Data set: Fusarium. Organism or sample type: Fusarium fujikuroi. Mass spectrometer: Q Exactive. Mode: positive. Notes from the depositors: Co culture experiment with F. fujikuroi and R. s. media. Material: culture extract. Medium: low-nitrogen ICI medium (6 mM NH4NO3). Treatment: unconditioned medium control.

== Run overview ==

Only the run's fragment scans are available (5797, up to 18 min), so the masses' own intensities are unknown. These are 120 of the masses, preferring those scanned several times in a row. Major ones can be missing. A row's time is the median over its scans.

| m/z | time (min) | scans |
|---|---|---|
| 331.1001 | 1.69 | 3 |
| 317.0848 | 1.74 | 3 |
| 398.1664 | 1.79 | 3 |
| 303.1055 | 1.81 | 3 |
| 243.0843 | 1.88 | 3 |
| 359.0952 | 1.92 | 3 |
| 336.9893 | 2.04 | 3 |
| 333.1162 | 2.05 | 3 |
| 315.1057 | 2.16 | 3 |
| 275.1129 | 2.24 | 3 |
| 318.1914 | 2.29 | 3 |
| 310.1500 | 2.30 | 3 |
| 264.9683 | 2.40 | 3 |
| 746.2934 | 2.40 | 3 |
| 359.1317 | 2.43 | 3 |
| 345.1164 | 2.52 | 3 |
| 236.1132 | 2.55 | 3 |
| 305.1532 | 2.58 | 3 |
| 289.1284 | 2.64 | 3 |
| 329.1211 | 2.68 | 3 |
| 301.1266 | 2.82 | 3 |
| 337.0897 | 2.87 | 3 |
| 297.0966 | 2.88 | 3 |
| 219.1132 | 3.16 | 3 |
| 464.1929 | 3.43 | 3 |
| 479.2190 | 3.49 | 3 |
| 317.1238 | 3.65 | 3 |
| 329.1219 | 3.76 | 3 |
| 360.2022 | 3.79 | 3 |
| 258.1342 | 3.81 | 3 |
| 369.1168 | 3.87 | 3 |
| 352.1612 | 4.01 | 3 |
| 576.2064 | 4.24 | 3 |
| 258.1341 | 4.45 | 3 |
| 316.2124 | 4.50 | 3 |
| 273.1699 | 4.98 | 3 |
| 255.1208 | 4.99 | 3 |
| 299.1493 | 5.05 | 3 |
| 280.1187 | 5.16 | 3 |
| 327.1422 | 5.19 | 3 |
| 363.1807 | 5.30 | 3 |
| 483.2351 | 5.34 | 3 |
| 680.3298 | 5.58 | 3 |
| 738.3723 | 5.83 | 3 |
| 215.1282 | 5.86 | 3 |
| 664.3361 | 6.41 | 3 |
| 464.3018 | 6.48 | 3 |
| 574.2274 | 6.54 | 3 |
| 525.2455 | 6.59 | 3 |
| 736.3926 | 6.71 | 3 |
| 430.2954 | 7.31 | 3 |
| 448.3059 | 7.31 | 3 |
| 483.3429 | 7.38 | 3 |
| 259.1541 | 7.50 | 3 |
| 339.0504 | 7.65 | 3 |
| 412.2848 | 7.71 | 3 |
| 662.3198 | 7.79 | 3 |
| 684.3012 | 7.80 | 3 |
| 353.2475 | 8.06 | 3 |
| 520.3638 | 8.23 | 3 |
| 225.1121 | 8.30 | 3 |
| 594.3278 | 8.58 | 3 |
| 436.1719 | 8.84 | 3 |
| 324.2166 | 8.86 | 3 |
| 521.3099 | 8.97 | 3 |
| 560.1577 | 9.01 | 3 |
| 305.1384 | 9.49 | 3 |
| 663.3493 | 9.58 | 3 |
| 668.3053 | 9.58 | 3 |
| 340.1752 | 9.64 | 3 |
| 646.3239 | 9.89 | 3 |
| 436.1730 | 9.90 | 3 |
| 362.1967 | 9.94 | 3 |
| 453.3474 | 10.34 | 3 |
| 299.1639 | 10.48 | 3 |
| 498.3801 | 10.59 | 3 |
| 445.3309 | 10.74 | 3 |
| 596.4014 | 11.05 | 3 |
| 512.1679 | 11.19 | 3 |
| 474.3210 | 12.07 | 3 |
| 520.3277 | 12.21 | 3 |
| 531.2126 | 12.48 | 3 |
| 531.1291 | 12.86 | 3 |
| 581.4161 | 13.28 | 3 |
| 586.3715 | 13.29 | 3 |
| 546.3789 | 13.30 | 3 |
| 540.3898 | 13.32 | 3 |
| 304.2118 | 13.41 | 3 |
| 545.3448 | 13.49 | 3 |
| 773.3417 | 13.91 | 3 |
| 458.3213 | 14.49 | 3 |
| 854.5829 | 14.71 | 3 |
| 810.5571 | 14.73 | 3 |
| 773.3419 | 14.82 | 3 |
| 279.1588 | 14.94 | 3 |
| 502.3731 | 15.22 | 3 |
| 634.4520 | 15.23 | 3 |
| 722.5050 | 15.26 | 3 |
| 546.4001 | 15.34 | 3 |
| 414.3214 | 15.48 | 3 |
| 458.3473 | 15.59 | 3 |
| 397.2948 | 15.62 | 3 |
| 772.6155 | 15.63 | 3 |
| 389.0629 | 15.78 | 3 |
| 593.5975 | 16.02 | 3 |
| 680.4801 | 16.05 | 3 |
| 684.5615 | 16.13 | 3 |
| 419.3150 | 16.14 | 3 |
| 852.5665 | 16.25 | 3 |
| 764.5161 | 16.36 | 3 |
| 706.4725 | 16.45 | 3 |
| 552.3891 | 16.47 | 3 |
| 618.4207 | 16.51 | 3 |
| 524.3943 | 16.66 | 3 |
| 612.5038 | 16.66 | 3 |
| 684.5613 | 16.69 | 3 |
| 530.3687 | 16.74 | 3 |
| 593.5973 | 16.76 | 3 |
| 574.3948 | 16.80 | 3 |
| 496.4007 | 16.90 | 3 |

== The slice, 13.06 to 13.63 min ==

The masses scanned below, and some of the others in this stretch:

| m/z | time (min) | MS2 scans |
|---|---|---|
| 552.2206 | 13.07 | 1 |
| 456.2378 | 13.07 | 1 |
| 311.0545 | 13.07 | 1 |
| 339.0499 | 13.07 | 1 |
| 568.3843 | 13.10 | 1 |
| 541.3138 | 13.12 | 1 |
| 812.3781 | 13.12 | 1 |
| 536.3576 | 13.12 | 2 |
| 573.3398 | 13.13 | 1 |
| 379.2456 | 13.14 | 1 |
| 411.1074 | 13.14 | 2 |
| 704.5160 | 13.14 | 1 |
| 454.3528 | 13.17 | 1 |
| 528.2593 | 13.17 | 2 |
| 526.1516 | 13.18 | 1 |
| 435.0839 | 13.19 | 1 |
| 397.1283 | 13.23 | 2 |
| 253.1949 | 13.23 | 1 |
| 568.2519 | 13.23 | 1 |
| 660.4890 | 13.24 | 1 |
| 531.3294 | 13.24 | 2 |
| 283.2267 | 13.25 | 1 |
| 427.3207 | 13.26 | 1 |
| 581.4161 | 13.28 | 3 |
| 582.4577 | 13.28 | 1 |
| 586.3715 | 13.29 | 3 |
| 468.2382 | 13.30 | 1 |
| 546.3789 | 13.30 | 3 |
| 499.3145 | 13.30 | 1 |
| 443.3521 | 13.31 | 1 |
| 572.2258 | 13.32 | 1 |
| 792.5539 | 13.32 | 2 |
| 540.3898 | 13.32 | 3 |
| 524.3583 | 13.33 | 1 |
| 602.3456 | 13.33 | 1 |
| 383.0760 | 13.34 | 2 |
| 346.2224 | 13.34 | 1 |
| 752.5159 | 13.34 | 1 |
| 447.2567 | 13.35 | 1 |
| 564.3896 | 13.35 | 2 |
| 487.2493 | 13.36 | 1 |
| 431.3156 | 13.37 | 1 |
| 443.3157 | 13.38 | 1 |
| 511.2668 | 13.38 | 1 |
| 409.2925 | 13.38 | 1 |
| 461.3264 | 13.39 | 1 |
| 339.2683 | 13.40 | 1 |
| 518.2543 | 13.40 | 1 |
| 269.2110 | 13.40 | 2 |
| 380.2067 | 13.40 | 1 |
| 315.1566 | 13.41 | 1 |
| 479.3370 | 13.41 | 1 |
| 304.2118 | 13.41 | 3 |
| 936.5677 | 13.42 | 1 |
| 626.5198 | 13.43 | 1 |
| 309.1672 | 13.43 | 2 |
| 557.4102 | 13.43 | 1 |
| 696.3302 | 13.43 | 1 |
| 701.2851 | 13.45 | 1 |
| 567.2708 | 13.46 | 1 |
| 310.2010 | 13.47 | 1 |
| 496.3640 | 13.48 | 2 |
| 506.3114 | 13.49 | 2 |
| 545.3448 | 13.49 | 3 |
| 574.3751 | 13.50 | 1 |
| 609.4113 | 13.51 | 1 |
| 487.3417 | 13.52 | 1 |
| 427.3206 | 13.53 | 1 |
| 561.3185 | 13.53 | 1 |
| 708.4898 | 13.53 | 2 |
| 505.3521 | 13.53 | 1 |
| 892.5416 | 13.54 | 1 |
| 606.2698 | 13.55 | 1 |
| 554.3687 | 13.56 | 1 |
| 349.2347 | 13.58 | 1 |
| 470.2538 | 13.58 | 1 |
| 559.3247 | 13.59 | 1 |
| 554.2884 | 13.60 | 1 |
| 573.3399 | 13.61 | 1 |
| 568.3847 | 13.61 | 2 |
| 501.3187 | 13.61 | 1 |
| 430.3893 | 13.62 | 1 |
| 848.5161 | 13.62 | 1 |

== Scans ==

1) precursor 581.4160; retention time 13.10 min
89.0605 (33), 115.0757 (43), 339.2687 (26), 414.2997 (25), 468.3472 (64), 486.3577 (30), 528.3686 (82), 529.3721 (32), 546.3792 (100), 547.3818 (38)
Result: Neutral losses: H2O + NH3 to 546.3792. Peaks explained: 546.3792 C32H52NO6+, 528.3686 C32H50NO5+, 468.3472 C30H46NO3+, 115.0757 C6H11O2+. Ion C32H57N2O7+, likely [M+NH4]+ of C32H53NO7; structure open. (p = 0.82)

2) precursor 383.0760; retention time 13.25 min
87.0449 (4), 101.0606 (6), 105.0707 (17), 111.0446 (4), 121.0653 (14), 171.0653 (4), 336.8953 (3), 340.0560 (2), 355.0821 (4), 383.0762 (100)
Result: Neutral losses: CO to 355.0821. Fragments with one fitting formula: 111.0446 C6H7O2+, 105.0707 C8H9+, 101.0606 C5H9O2+, 87.0449 C4H7O2+. No formula scored well. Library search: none.

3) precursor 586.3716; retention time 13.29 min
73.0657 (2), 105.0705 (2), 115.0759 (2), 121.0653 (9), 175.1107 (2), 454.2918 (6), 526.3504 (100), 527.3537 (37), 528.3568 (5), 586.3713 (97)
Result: Appears at about the same time as scan 1, and together they fit one molecule, C32H53NO7, as [M+NH4]+ there and [M+Na]+ here. So this ion is probably C32H53NNaO7+.

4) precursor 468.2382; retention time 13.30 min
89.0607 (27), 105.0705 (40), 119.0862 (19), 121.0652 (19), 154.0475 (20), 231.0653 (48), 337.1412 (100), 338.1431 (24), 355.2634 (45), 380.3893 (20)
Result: Fragments with one fitting formula: 119.0862 C9H11+, 105.0705 C8H9+, 89.0607 C4H9O2+. Often a marker: 89.0607 (polyethylene glycol unit); isomers are possible. No formula scored well. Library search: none.

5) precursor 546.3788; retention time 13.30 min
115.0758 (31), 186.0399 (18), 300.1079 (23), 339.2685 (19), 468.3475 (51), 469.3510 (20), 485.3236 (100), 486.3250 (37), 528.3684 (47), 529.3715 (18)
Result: This mass peaks at the same time as that of scan 1, and together they fit one molecule, C32H53NO7, as [M+NH4]+ there and [M+H-H2O]+ here. The ion is then C32H52NO6+.

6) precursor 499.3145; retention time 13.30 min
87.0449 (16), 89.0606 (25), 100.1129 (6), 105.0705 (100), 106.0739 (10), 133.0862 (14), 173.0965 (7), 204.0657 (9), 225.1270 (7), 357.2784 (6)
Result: Fragments with one fitting formula: 105.0705 C8H9+, 100.1129 C6H14N+, 89.0606 C4H9O2+, 87.0449 C4H7O2+. Often a marker: 89.0606 (polyethylene glycol unit); isomers are possible. No formula scored well. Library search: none.

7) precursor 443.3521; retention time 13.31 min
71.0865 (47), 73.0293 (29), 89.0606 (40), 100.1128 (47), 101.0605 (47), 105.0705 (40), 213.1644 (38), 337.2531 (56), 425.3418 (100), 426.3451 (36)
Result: Neutral losses: H2O to 425.3418. Fragment formulas: 425.3418 C29H45O2+, 213.1644 C16H21+, 105.0705 C8H9+, 101.0605 C5H9O2+, 73.0293 C3H5O2+, 71.0865 C5H11+. [M+H-2H2O]+ of C29H50O5; a weak lead is CC(C)C(C)OC(=O)CCC(C)C1CCC2C3C(O)CC4CC(O)CCC4(C)C3CC(O)C12C or something close to it. (p = 0.70).
Possible structures for C29H50O5 [M+H-2H2O]+ (probability): CC(C)C(C)OC(=O)CCC(C)C1CCC2C3C(O)CC4CC(O)CCC4(C)C3CC(O)C12C (0.23); CCCCCOC(=O)CCC(C)C1CCC2C3C(O)CC4CC(O)CCC4(C)C3CC(O)C12C (0.16); something else (0.61)

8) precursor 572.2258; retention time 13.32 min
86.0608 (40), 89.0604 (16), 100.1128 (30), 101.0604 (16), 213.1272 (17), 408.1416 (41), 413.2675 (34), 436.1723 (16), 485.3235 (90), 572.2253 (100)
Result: Fragments with one fitting formula: 101.0604 C5H9O2+, 100.1128 C6H14N+, 89.0604 C4H9O2+, 86.0608 C4H8NO+. Often a marker: 89.0604 (polyethylene glycol unit); isomers are possible. No formula scored well. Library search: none.

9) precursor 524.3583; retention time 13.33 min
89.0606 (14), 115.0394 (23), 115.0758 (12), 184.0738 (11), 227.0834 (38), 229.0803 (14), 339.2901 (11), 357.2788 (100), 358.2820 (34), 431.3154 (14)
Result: Ion C29H50NO7+, likely [M+NH4]+ of C29H46O7; structure open. (p = 0.76)

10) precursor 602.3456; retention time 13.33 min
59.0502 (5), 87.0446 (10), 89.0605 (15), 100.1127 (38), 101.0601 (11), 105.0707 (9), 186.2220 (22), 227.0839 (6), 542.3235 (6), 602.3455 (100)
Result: This mass peaks at the same time as that of scan 1, and the two masses fit one molecule, C32H53NO7, as [M+NH4]+ there and [M+K]+ here. The ion is then C32H53KNO7+.

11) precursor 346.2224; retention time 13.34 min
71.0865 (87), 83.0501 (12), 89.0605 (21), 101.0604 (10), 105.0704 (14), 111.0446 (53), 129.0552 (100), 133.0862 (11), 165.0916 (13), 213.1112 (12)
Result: Ion C17H32NO6+, likely [M+NH4]+ of C17H28O6; structure open. (p = 0.88)

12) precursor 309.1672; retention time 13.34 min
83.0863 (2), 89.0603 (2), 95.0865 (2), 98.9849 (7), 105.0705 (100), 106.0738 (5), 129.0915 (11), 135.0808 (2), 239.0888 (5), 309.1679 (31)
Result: Ion C15H26NaO5+, likely [M+Na]+ of C15H26O5; structure open. Another ion of the same compound would help confirm this. (p = 0.86)

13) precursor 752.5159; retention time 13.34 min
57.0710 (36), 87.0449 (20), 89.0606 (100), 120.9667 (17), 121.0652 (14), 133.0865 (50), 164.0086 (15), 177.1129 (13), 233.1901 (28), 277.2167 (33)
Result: Likely CC(C)(C)CC(C)(C)c1ccc(OCCOCCOCCOCCOCCOCCOCCOCCOCCOCCOCCOCCO)cc1 (C38H70O13, [M+NH4]+). (p = 0.72). Class: Benzene and substituted derivatives.
Possible structures for C38H70O13 [M+NH4]+ (probability): CC(C)(C)CC(C)(C)c1ccc(OCCOCCOCCOCCOCCOCCOCCOCCOCCOCCOCCOCCO)cc1 (0.72); CCCCCCCCc1ccc(OCCOCCOCCOCCOCCOCCOCCOCCOCCOCCOCCOCCO)cc1 (0.04); something else (0.24)

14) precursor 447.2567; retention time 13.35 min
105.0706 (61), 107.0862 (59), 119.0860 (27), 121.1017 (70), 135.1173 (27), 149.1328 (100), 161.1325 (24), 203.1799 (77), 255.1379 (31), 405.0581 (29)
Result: Fragments with one fitting formula: 149.1328 C11H17+, 121.1017 C9H13+, 119.0860 C9H11+, 107.0862 C8H11+, 105.0706 C8H9+. No formula scored well. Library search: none.

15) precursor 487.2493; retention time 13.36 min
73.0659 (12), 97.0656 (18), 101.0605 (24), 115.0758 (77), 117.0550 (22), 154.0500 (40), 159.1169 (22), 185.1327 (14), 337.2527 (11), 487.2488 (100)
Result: Fragments with one fitting formula: 159.1169 C12H15+, 117.0550 C5H9O3+, 101.0605 C5H9O2+, 97.0656 C6H9O+, 73.0659 C4H9O+. No formula scored well. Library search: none.

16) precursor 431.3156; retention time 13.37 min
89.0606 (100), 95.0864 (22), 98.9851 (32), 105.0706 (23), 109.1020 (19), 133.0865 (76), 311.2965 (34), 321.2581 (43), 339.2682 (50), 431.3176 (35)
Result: Best ion formula, uncertain: C27H43O4+. (p = 0.79)

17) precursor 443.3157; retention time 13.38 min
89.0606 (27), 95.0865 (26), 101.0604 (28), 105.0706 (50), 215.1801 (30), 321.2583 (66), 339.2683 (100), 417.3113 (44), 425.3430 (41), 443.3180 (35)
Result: [M+H-2H2O]+ of C28H46O6; a weak lead is CCOC(=O)COC(=O)CCC(C)C1CCC2C3CCC4CC(O)CCC4(C)C3CC(O)C12C or something close to it. (p = 0.50).
Possible structures for C28H46O6 [M+H-2H2O]+ (probability): CCOC(=O)COC(=O)CCC(C)C1CCC2C3CCC4CC(O)CCC4(C)C3CC(O)C12C (0.29); something else (0.71)

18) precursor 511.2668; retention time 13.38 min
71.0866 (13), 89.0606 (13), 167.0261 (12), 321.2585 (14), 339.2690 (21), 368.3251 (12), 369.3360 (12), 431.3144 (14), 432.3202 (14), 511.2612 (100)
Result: Fragments with one fitting formula: 89.0606 C4H9O2+, 71.0866 C5H11+. Often a marker: 89.0606 (polyethylene glycol unit); isomers are possible. No formula scored well. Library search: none.

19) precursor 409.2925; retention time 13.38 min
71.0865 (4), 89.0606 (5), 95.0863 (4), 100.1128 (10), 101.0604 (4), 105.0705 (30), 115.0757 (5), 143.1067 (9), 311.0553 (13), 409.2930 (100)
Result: Fragments with one fitting formula: 105.0705 C8H9+, 101.0604 C5H9O2+, 100.1128 C6H14N+, 95.0863 C7H11+, 89.0606 C4H9O2+. Often a marker: 89.0606 (polyethylene glycol unit); isomers are possible. No formula scored well. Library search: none.

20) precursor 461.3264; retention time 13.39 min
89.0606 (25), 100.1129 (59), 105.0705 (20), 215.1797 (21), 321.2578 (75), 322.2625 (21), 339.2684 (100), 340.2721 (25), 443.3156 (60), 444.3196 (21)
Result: Appears at about the same time as scan 17, and the two masses fit one molecule, C28H46O6, as [M+H-2H2O]+ there and [M+H-H2O]+ here. Without that clue: Neutral losses: H2O to 443.3156. Fragments with one fitting formula: 105.0705 C8H9+, 100.1129 C6H14N+, 89.0606 C4H9O2+. Often a marker: 89.0606 (polyethylene glycol unit); isomers are possible. No formula scored well. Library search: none.

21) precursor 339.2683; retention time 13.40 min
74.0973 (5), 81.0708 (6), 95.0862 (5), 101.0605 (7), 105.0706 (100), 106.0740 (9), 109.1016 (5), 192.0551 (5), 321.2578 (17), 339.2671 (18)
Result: Best ion formula, uncertain: C24H35O+. (p = 0.86)

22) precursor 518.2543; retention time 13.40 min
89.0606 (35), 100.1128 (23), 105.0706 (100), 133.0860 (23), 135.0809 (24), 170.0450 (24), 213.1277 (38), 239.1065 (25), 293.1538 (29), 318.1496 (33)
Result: Fragments with one fitting formula: 105.0706 C8H9+, 100.1128 C6H14N+, 89.0606 C4H9O2+. Often a marker: 89.0606 (polyethylene glycol unit); isomers are possible. No formula scored well. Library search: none.

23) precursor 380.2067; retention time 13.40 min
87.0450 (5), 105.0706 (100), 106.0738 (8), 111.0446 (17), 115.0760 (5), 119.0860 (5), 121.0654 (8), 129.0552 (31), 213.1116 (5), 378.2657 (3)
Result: Assigned ions: 129.0552 C6H9O3+, 121.0654 C8H9O+, 111.0446 C6H7O2+, 105.0706 C8H9+. Ion C20H30NO6+, likely [M+NH4]+ of C20H26O6; structure open. (p = 0.86)

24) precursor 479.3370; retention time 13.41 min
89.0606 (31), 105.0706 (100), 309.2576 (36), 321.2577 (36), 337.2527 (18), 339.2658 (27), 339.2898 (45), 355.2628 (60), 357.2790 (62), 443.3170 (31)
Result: Comes out with scan 17, and together they fit one molecule, C28H46O6, as [M+H-2H2O]+ there and [M+H]+ here. That would make the ion C28H47O6+.

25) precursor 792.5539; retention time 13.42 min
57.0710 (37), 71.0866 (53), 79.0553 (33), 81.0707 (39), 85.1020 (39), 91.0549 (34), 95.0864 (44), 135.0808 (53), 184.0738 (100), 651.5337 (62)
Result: Ion formula C45H79NO8P+; adduct and structure open. (p = 0.99) Class: Glycerophospholipids.

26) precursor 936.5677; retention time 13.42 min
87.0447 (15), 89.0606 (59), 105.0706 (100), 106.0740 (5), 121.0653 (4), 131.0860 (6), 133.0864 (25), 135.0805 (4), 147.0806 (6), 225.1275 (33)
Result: Best ion formula, uncertain: C50H82NO15+. (p = 0.53)

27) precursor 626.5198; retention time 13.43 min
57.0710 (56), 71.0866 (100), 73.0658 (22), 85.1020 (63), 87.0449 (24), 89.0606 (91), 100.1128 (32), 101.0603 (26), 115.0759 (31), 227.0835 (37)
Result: Assigned product ions: 115.0759 C6H11O2+, 101.0603 C5H9O2+, 87.0449 C4H7O2+, 85.1020 C6H13+, 71.0866 C5H11+, 57.0710 C4H9+. Ion formula C33H72NO9+; adduct and structure open. (p = 0.96) Class: Organooxygen compounds.

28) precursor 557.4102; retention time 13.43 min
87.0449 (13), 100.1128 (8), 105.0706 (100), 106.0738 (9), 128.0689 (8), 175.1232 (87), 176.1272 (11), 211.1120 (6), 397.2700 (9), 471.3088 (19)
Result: Fragments with one fitting formula: 105.0706 C8H9+, 100.1128 C6H14N+, 87.0449 C4H7O2+. No formula scored well. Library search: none.

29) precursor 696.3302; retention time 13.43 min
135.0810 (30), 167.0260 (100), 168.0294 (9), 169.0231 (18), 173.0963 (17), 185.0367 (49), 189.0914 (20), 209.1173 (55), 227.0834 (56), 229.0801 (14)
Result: Ion C39H51ClNO8+, likely [M+NH4]+ of C39H47ClO8; structure open. (p = 0.85).
Possible structures for C39H47ClO8 [M+NH4]+ (probability): CC(C)(c1ccc(OCC(O)CO)cc1)c1ccc(OCC(O)COc2ccc(C(C)(C)c3ccc(OCC(O)CCl)cc3)cc2)cc1 (in silico) (0.21); something else (0.79)

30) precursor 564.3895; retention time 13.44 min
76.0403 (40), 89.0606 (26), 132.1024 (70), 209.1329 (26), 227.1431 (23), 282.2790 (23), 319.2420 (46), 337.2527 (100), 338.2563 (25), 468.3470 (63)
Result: This mass peaks at the same time as that of scan 1, and together they fit one molecule, C32H53NO7, as [M+NH4]+ there and [M+H]+ here. So this ion is probably C32H54NO7+.

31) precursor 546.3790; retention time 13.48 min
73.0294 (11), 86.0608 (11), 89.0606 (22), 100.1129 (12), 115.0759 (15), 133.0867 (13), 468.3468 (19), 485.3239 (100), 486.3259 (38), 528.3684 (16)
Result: This mass peaks at the same time as that of scan 1, and together they fit one molecule, C32H53NO7, as [M+NH4]+ there and [M+H-H2O]+ here. So this ion is probably C32H52NO6+.

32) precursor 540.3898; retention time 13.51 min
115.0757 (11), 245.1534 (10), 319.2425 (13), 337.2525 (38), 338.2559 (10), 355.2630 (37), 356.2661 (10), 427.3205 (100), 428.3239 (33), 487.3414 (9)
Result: Fragments: 487.3414 C30H47O5+, 427.3205 C28H43O3+, 245.1534 C16H21O2+, 115.0757 C6H11O2+. Ion C30H54NO7+, likely [M+NH4]+ of C30H50O7; structure open. Some main peaks are unassigned, so the spectrum may be mixed.

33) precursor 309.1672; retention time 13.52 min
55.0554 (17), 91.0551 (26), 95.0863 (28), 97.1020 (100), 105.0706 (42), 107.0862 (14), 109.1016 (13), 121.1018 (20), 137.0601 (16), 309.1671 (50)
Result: Best ion formula, uncertain: C15H26NaO5+. Another ion of the same compound would help confirm this. (p = 0.65)

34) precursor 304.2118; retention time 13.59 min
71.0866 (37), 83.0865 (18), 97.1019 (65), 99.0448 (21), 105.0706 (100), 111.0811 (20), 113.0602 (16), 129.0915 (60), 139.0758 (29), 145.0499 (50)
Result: This mass peaks at the same time as that of scan 12, and the two masses fit one molecule, C15H26O5, as [M+Na]+ there and [M+NH4]+ here. The ion is then C15H30NO5+.

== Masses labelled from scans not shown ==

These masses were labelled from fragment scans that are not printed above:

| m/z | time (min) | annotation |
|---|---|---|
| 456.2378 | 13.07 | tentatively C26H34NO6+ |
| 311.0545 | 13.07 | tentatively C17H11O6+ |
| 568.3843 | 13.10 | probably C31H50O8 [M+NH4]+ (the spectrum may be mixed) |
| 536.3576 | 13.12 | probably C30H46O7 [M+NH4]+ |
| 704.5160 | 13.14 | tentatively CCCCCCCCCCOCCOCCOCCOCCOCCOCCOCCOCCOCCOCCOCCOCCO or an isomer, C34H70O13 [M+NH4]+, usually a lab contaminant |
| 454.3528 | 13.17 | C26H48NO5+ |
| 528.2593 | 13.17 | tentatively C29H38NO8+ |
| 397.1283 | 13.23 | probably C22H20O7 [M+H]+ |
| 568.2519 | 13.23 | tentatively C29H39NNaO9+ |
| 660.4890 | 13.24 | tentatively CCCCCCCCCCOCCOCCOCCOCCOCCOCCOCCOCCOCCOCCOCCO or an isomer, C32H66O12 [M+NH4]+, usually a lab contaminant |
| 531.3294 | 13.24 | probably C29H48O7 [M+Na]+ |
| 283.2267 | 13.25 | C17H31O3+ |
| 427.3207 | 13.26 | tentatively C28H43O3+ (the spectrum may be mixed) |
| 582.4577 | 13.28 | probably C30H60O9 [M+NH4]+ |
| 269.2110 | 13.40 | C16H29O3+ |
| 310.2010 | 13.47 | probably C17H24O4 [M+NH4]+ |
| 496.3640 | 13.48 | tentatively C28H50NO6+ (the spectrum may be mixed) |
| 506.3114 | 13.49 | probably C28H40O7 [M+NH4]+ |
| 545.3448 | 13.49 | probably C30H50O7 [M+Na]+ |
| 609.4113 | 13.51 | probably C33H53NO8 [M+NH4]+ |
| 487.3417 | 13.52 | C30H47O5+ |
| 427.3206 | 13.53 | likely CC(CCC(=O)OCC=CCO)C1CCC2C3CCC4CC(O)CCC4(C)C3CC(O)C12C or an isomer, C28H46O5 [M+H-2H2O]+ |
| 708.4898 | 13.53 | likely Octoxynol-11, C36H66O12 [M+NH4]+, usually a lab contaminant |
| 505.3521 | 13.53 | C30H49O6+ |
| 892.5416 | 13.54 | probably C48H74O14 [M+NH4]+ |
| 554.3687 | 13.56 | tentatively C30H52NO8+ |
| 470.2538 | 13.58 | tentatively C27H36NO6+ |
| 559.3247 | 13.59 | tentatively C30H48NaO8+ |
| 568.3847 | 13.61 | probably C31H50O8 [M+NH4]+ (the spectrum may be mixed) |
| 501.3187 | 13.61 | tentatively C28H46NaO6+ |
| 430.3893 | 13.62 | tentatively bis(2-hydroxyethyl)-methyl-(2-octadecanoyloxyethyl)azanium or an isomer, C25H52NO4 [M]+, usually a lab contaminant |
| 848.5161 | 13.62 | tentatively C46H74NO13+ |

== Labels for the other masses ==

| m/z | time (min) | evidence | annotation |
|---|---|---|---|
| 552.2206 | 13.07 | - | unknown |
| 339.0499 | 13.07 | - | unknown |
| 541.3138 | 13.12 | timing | probably [M+Na]+ of the molecule that gives 536.3576 (C30H46O7) |
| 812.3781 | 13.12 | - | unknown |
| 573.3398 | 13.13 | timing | probably [M+Na]+ of the molecule that gives 568.3843 (C31H50O8) |
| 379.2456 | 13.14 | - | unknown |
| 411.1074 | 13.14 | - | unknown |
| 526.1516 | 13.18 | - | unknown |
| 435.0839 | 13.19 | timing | probably [M+K]+ of the molecule that gives 397.1283 (C22H20O7) |
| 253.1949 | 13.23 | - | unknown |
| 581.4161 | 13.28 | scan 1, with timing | probably [M+NH4]+ of the molecule that gives 564.3896 (C32H53NO7) |
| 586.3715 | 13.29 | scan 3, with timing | probably [M+Na]+ of the molecule that gives 564.3896 (C32H53NO7) |
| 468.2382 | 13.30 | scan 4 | unknown |
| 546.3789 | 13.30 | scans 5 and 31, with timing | probably [M+H-H2O]+ of the molecule that gives 564.3896 (C32H53NO7) |
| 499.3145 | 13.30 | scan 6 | unknown |
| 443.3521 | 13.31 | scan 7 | tentatively CC(C)C(C)OC(=O)CCC(C)C1CCC2C3C(O)CC4CC(O)CCC4(C)C3CC(O)C12C or an isomer, C29H50O5 [M+H-2H2O]+ |
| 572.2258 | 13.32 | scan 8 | unknown |
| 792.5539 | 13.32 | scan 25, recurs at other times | C45H79NO8P+ (perhaps background, or a peak's tail) |
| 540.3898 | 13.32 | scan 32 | probably C30H50O7 [M+NH4]+ (the spectrum may be mixed) |
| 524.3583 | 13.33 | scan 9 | probably C29H46O7 [M+NH4]+ |
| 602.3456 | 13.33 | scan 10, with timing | probably [M+K]+ of the molecule that gives 564.3896 (C32H53NO7) |
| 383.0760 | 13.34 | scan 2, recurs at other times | unknown (perhaps background, or a peak's tail) |
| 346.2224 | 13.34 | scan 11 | probably C17H28O6 [M+NH4]+ |
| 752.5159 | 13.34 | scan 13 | likely CC(C)(C)CC(C)(C)c1ccc(OCCOCCOCCOCCOCCOCCOCCOCCOCCOCCOCCOCCO)cc1, C38H70O13 [M+NH4]+, usually a lab contaminant |
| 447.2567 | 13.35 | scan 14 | unknown |
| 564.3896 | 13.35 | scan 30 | probably C32H53NO7 [M+H]+ |
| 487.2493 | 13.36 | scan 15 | unknown |
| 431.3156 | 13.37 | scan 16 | tentatively C27H43O4+ |
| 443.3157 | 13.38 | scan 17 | tentatively CCOC(=O)COC(=O)CCC(C)C1CCC2C3CCC4CC(O)CCC4(C)C3CC(O)C12C or an isomer, C28H46O6 [M+H-2H2O]+ |
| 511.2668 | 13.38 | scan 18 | unknown |
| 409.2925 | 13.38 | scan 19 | unknown |
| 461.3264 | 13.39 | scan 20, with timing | probably [M+H-H2O]+ of the molecule that gives 443.3157 (C28H46O6) |
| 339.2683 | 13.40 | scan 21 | tentatively C24H35O+ |
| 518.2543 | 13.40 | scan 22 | unknown |
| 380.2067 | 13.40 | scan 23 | probably C20H26O6 [M+NH4]+ |
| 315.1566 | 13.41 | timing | probably [M+Na]+ of the molecule that gives 310.2010 (C17H24O4) |
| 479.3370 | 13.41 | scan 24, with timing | probably [M+H]+ of the molecule that gives 443.3157 (C28H46O6) |
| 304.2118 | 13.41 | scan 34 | probably C15H26O5 [M+NH4]+ |
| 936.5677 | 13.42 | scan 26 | tentatively C50H82NO15+ |
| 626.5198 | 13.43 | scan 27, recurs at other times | C33H72NO9+ (perhaps background, or a peak's tail) |
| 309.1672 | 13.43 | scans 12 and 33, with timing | probably [M+Na]+ of the molecule that gives 304.2118 (C15H26O5) |
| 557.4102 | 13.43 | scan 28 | unknown |
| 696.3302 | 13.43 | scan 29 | probably C39H47ClO8 [M+NH4]+ |
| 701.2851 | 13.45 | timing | probably [M+Na]+ of the molecule that gives 696.3302 (C39H47ClO8) |
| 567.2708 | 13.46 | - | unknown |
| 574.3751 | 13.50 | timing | probably [M+H-H2O]+ of the molecule that gives 609.4113 (C33H53NO8) |
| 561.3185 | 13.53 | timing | probably [M+K]+ of the molecule that gives 545.3448 (C30H50O7) |
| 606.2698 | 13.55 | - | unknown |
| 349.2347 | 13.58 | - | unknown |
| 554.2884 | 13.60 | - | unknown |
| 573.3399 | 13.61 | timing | probably [M+Na]+ of the molecule that gives 568.3847 (C31H50O8) |

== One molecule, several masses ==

- At 13.10 min, 2 masses probably come from one molecule, C31H50O8: 568.3843 [M+NH4]+ and 573.3398 [M+Na]+.
- At 13.12 min, 2 masses probably come from one molecule, C30H46O7: 536.3576 [M+NH4]+ and 541.3138 [M+Na]+.
- At 13.23 min, 2 masses probably come from one molecule, C22H20O7: 397.1283 [M+H]+ and 435.0839 [M+K]+.
- At 13.35 min, 5 masses probably come from one molecule, C32H53NO7: 564.3896 [M+H]+, 586.3715 [M+Na]+, 581.4161 [M+NH4]+, 602.3456 [M+K]+ and 546.3789 [M+H-H2O]+.
- At 13.38 min, 3 masses probably come from one molecule, tentatively CCOC(=O)COC(=O)CCC(C)C1CCC2C3CCC4CC(O)CCC4(C)C3CC(O)C12C or an isomer (C28H46O6): 443.3157 [M+H-2H2O]+, 479.3370 [M+H]+ and 461.3264 [M+H-H2O]+.
- At 13.41 min, 2 masses probably come from one molecule, C15H26O5: 304.2118 [M+NH4]+ and 309.1672 [M+Na]+.
- At 13.43 min, 2 masses probably come from one molecule, C39H47ClO8: 696.3302 [M+NH4]+ and 701.2851 [M+Na]+.
- At 13.47 min, 2 masses probably come from one molecule, C17H24O4: 310.2010 [M+NH4]+ and 315.1566 [M+Na]+.
- At 13.49 min, 2 masses probably come from one molecule, C30H50O7: 545.3448 [M+Na]+ and 561.3185 [M+K]+.
- At 13.51 min, 2 masses probably come from one molecule, C33H53NO8: 609.4113 [M+NH4]+ and 574.3751 [M+H-H2O]+.
- At 13.61 min, 2 masses probably come from one molecule, C31H50O8: 568.3847 [M+NH4]+ and 573.3399 [M+Na]+.